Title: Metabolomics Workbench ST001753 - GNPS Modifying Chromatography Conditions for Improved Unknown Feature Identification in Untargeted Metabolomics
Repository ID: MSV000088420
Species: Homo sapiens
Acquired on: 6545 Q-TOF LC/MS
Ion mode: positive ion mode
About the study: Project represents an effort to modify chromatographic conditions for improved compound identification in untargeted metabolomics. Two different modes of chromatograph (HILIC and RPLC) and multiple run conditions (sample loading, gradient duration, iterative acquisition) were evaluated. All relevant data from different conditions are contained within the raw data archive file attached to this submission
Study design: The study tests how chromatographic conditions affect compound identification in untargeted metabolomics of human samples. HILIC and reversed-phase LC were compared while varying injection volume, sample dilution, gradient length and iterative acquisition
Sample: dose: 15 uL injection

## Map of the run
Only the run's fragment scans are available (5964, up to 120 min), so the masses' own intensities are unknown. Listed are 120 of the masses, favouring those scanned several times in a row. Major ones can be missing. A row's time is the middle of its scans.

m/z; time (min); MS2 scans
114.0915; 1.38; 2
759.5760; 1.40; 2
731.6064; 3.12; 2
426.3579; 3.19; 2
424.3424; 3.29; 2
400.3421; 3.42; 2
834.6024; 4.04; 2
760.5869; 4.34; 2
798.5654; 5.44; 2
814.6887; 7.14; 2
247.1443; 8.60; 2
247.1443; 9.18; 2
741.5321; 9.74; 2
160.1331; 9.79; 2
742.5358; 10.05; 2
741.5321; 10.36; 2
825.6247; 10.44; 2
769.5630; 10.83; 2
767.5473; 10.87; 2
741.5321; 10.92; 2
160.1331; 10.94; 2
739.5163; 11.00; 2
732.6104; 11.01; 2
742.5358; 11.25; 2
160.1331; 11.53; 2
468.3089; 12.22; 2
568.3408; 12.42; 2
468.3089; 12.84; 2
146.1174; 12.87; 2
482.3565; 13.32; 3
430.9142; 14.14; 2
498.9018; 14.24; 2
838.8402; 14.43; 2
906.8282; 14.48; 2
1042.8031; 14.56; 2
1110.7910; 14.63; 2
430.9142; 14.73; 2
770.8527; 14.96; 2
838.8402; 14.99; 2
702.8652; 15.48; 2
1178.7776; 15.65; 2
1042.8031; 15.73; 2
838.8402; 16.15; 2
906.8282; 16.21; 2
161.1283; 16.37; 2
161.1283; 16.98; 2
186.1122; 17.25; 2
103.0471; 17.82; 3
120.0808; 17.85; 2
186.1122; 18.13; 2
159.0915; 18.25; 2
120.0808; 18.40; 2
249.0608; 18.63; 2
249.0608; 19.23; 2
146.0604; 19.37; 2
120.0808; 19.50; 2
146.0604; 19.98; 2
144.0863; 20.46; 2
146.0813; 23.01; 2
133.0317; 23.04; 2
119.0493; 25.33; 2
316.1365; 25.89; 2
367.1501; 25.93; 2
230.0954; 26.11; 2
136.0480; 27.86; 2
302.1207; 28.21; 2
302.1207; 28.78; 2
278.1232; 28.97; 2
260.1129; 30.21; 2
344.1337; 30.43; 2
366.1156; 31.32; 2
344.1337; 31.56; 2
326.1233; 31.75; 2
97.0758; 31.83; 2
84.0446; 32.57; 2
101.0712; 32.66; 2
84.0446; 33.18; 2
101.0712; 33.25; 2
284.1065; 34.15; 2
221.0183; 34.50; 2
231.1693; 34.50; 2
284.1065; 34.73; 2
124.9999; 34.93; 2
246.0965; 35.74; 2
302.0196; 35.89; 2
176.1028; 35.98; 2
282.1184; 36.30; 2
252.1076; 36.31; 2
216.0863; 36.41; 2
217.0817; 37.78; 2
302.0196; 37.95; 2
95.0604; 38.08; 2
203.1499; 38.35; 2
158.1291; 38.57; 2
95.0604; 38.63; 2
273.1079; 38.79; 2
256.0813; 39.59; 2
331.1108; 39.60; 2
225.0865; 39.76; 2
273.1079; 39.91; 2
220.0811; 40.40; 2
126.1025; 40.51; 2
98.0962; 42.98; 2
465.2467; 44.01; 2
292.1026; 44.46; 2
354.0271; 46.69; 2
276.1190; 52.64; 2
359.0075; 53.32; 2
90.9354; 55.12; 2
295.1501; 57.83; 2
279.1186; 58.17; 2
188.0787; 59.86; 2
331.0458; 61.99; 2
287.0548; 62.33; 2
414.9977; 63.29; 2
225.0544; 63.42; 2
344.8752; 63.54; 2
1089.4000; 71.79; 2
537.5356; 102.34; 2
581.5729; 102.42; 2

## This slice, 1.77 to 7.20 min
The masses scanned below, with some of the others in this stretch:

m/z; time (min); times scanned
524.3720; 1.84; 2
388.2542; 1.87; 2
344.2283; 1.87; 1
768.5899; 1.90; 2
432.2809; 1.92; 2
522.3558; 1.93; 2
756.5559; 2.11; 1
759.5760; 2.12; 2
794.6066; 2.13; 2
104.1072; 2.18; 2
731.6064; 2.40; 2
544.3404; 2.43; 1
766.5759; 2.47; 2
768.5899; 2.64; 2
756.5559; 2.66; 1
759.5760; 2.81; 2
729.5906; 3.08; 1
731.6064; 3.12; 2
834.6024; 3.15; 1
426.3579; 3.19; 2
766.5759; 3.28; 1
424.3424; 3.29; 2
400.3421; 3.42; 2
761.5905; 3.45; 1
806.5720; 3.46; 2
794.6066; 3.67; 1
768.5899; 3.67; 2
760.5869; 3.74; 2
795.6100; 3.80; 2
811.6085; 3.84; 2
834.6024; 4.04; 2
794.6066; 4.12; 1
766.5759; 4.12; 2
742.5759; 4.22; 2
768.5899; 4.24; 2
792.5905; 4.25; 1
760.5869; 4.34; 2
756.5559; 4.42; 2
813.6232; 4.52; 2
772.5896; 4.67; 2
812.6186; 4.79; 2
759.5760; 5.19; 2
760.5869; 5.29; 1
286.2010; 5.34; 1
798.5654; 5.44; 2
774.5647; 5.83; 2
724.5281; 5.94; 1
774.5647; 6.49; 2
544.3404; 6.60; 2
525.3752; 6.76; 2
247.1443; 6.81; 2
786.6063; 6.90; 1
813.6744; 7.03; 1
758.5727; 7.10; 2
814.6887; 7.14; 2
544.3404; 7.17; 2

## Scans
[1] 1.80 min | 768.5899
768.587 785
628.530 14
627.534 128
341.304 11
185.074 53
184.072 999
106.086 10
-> Lipid: PC O-36:4 (C44H82NO7P, [M+H]+).
Assigned peaks: m/z 184.072 C5H15NO4P+; m/z 627.534 C41H71O4+; m/z 768.587 C44H83NO7P+ (precursor)

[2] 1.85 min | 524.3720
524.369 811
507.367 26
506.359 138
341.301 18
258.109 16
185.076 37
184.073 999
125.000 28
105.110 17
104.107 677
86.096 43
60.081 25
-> Level 3: LPC 18:0 | C26H54NO7P | [M+H]+.
Assigned peaks: m/z 86.096 C5H12N+; m/z 104.107 C5H14NO+; m/z 184.073 C5H15NO4P+; m/z 506.359 C26H53NO6P+ (H2O lost); m/z 524.369 C26H55NO7P+ (precursor)

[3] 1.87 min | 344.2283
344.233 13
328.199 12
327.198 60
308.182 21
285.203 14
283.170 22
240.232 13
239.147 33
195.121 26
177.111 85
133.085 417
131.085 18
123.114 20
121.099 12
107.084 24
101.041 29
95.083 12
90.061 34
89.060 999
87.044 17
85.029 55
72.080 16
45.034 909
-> Best structure, with high confidence: heptaethylene glycol, OCCOCCOCCOCCOCCOCCOCCO (C14H30O8, [M+NH4]+). Likely class: Organooxygen compounds.
Assigned peaks: m/z 45.034 C2H5O+; m/z 85.029 C4H5O2+; m/z 89.060 C4H9O2+; m/z 133.085 C6H13O3+
Ranked candidates for C14H30O8 [M+NH4]+: heptaethylene glycol, OCCOCCOCCOCCOCCOCCOCCO, p=95%; none of these, p=5%

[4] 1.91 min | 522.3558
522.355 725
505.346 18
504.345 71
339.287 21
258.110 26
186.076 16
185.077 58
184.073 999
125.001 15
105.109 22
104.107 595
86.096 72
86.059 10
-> Level 3: LPC 18:1 | C26H52NO7P | [M+H]+.
Assigned peaks: m/z 86.096 C5H12N+; m/z 104.107 C5H14NO+; m/z 184.073 C5H15NO4P+; m/z 504.345 C26H51NO6P+ (H2O lost); m/z 522.355 C26H53NO7P+ (precursor)

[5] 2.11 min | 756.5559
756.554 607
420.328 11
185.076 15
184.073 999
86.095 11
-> Ion C42H79NO8P+, likely [M+H]+ of C42H78NO8P; structure open. Likely class: Glycerophospholipids.
Assigned peaks: m/z 184.073 C5H15NO4P+; m/z 756.554 C42H79NO8P+ (precursor)

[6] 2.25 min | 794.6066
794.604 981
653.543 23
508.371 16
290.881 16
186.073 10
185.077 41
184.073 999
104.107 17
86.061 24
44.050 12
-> ether phosphatidylcholine; PC O-38:5; C46H84NO7P; [M+H]+.
Assigned peaks: m/z 184.073 C5H15NO4P+; m/z 794.604 C46H85NO7P+ (precursor)

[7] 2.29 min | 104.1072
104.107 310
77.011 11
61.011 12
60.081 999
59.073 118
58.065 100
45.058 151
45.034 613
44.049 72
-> Putatively Choline (C5H14NO, [M]+): C[N+](C)(C)CCO. (Organic nitrogen compounds / Organonitrogen compounds).
Assigned peaks: m/z 44.049 C2H6N+ (C3H8O lost); m/z 45.034 C2H5O+ (C3H9N lost); m/z 58.065 C3H8N+ dimethyliminium; m/z 60.081 C3H10N+ protonated trimethylamine; m/z 104.107 C5H14NO+ (precursor)

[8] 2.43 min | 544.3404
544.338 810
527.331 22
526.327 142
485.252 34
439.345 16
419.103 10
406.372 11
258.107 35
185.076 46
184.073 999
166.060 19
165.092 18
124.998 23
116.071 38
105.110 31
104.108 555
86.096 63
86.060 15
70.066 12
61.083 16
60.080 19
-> [M+H]+ of LPC 20:4, C28H50NO7P (rule-based lipid annotation). Double-bond position and branching are not determined.
Assigned peaks: m/z 86.096 C5H12N+; m/z 104.108 C5H14NO+; m/z 184.073 C5H15NO4P+; m/z 526.327 C28H49NO6P+ (H2O lost); m/z 544.338 C28H51NO7P+ (precursor)

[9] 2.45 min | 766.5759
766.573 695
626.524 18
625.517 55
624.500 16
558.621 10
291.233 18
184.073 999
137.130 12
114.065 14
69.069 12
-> Level 3: PC O-36:5 | C44H80NO7P | [M+H]+.
Assigned peaks: m/z 184.073 C5H15NO4P+; m/z 766.573 C44H81NO7P+ (precursor)

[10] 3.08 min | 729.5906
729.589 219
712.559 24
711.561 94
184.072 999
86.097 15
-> Probably SM 36:2;O2, C41H81N2O6P, as [M+H]+.
Assigned peaks: m/z 184.072 C5H15NO4P+; m/z 729.589 C41H82N2O6P+ (precursor)

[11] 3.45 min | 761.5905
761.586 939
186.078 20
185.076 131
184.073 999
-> Probably PC 34:1, C42H82NO8P, as [M+H]+. What was isolated is the M+1 isotope of that ion.

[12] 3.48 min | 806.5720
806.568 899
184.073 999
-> Ion C46H81NO8P+, likely [M+H]+ of C46H80NO8P; structure open. Likely class: Glycerophospholipids. A better scan would help confirm this.
Assigned peaks: m/z 184.073 C5H15NO4P+; m/z 806.568 C46H81NO8P+ (precursor)

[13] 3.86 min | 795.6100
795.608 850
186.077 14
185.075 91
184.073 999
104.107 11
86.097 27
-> Probably PC O-38:5, C46H84NO7P, as [M+H]+. What was isolated is the M+1 isotope of that ion.

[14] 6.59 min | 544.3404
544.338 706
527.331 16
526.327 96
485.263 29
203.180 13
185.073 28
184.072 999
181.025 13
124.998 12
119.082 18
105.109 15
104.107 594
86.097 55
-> Tentatively the lipid LPC 20:4 (C28H50NO7P, [M+H]+).
Assigned peaks: m/z 86.097 C5H12N+; m/z 104.107 C5H14NO+; m/z 184.072 C5H15NO4P+; m/z 526.327 C28H49NO6P+ (H2O lost); m/z 544.338 C28H51NO7P+ (precursor)

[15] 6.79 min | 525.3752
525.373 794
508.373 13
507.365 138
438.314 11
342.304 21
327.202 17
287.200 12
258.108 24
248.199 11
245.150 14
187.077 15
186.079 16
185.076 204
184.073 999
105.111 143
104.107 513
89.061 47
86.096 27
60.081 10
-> Ion formula C26H55NO7P+; adduct and structure open. Likely class: Glycerophospholipids. What was isolated is the M+1 isotope of that ion.

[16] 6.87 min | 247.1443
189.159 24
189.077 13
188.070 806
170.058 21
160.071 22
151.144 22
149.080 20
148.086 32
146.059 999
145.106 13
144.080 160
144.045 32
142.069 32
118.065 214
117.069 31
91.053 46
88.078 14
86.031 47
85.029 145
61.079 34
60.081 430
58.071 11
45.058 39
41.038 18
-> Putatively Hypaphorine (C14H18N2O2, [M+H]+): C[N+](C)(C)C(Cc1c[nH]c2ccccc12)C(=O)[O-]. Belongs to Organic acids and derivatives / Carboxylic acids and derivatives.
Assigned peaks: m/z 60.081 C3H10N+ protonated trimethylamine; m/z 118.065 C8H8N+; m/z 144.080 C10H10N+; m/z 146.059 C9H8NO+; m/z 188.070 C11H10NO2+ (C3H9N lost)

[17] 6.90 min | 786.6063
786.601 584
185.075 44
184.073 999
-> Ion formula C44H85NO8P+; adduct and structure open. Likely class: Glycerophospholipids.
Assigned peaks: m/z 184.073 C5H15NO4P+; m/z 786.601 C44H85NO8P+ (precursor)

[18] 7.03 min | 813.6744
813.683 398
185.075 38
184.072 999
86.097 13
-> Tentatively the lipid SM 42:3;O2 (C47H91N2O6P, [M+H]+). What was isolated is the M+2 isotope of that ion.

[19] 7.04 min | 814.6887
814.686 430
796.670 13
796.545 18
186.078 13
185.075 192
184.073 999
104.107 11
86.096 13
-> Probably SM 42:2;O2, C47H93N2O6P, as [M+H]+. What was isolated is the M+1 isotope of that ion.

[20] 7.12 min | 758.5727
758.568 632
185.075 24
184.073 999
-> Probably PC 34:2, C42H80NO8P, as [M+H]+.
Assigned peaks: m/z 184.073 C5H15NO4P+; m/z 758.568 C42H81NO8P+ (precursor)

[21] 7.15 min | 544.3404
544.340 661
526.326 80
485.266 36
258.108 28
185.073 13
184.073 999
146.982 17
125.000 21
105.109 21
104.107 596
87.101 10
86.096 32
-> Tentatively the lipid LPC 20:4 (C28H50NO7P, [M+H]+).
Assigned peaks: m/z 104.107 C5H14NO+; m/z 184.073 C5H15NO4P+; m/z 526.326 C28H49NO6P+ (H2O lost); m/z 544.340 C28H51NO7P+ (precursor)

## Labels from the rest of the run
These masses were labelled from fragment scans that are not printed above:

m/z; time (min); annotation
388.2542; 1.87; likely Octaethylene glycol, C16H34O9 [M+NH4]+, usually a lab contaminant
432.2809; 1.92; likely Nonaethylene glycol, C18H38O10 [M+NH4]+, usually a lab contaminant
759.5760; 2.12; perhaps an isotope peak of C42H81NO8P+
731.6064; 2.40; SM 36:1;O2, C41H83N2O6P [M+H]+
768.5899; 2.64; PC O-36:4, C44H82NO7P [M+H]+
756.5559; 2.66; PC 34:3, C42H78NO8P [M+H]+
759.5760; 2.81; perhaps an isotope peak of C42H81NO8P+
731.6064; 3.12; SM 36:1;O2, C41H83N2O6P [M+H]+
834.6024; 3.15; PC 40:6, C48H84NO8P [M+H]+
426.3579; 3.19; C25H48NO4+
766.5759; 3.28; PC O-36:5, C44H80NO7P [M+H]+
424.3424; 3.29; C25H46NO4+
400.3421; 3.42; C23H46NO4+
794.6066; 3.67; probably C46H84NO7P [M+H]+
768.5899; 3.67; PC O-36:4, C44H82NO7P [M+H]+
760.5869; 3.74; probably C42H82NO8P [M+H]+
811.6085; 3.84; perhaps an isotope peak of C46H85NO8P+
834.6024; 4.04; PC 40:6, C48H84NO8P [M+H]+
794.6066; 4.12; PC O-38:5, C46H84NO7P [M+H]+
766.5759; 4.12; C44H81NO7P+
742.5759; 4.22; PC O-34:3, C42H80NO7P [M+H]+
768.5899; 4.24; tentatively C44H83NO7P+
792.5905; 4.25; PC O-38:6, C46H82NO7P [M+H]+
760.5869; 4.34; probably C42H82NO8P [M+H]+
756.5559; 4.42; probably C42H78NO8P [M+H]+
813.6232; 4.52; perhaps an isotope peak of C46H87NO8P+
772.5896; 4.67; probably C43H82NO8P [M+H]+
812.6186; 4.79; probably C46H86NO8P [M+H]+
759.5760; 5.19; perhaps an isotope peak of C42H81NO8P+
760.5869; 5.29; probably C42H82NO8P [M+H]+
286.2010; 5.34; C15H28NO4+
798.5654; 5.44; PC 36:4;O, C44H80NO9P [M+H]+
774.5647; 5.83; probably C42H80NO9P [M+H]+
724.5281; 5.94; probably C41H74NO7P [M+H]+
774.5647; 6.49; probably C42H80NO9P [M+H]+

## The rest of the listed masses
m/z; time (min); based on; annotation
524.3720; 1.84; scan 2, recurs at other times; LPC 18:0, C26H54NO7P [M+H]+ (perhaps background, or a peak's tail)
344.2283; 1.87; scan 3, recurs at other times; heptaethylene glycol, C14H30O8 [M+NH4]+, usually a lab contaminant (perhaps background, or a peak's tail)
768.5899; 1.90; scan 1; PC O-36:4, C44H82NO7P [M+H]+
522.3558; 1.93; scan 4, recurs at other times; LPC 18:1, C26H52NO7P [M+H]+ (perhaps background, or a peak's tail)
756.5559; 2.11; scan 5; probably C42H78NO8P [M+H]+
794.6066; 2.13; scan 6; PC O-38:5, C46H84NO7P [M+H]+
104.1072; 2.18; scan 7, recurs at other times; putatively Choline, C5H14NO [M]+ (perhaps background, or a peak's tail)
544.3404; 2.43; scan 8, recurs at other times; LPC 20:4, C28H50NO7P [M+H]+ (perhaps background, or a peak's tail)
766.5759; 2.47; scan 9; PC O-36:5, C44H80NO7P [M+H]+
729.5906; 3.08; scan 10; likely SM 36:2;O2, C41H81N2O6P [M+H]+
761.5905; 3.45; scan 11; perhaps an isotope peak of C42H83NO8P+
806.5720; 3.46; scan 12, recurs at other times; probably C46H80NO8P [M+H]+ (perhaps background, or a peak's tail)
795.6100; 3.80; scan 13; perhaps an isotope peak of C46H85NO7P+
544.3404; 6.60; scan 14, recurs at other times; tentatively LPC 20:4, C28H50NO7P [M+H]+ (perhaps background, or a peak's tail)
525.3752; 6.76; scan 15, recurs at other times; perhaps an isotope peak of C26H55NO7P+ (perhaps background, or a peak's tail)
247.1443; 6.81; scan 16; putatively Hypaphorine, C14H18N2O2 [M+H]+
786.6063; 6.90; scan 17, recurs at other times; C44H85NO8P+ (perhaps background, or a peak's tail)
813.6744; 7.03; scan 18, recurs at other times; perhaps an isotope peak of C47H92N2O6P+ (perhaps background, or a peak's tail)
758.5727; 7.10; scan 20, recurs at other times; likely PC 34:2, C42H80NO8P [M+H]+ (perhaps background, or a peak's tail)
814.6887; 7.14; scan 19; perhaps an isotope peak of C47H94N2O6P+
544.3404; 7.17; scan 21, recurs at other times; tentatively LPC 20:4, C28H50NO7P [M+H]+ (perhaps background, or a peak's tail)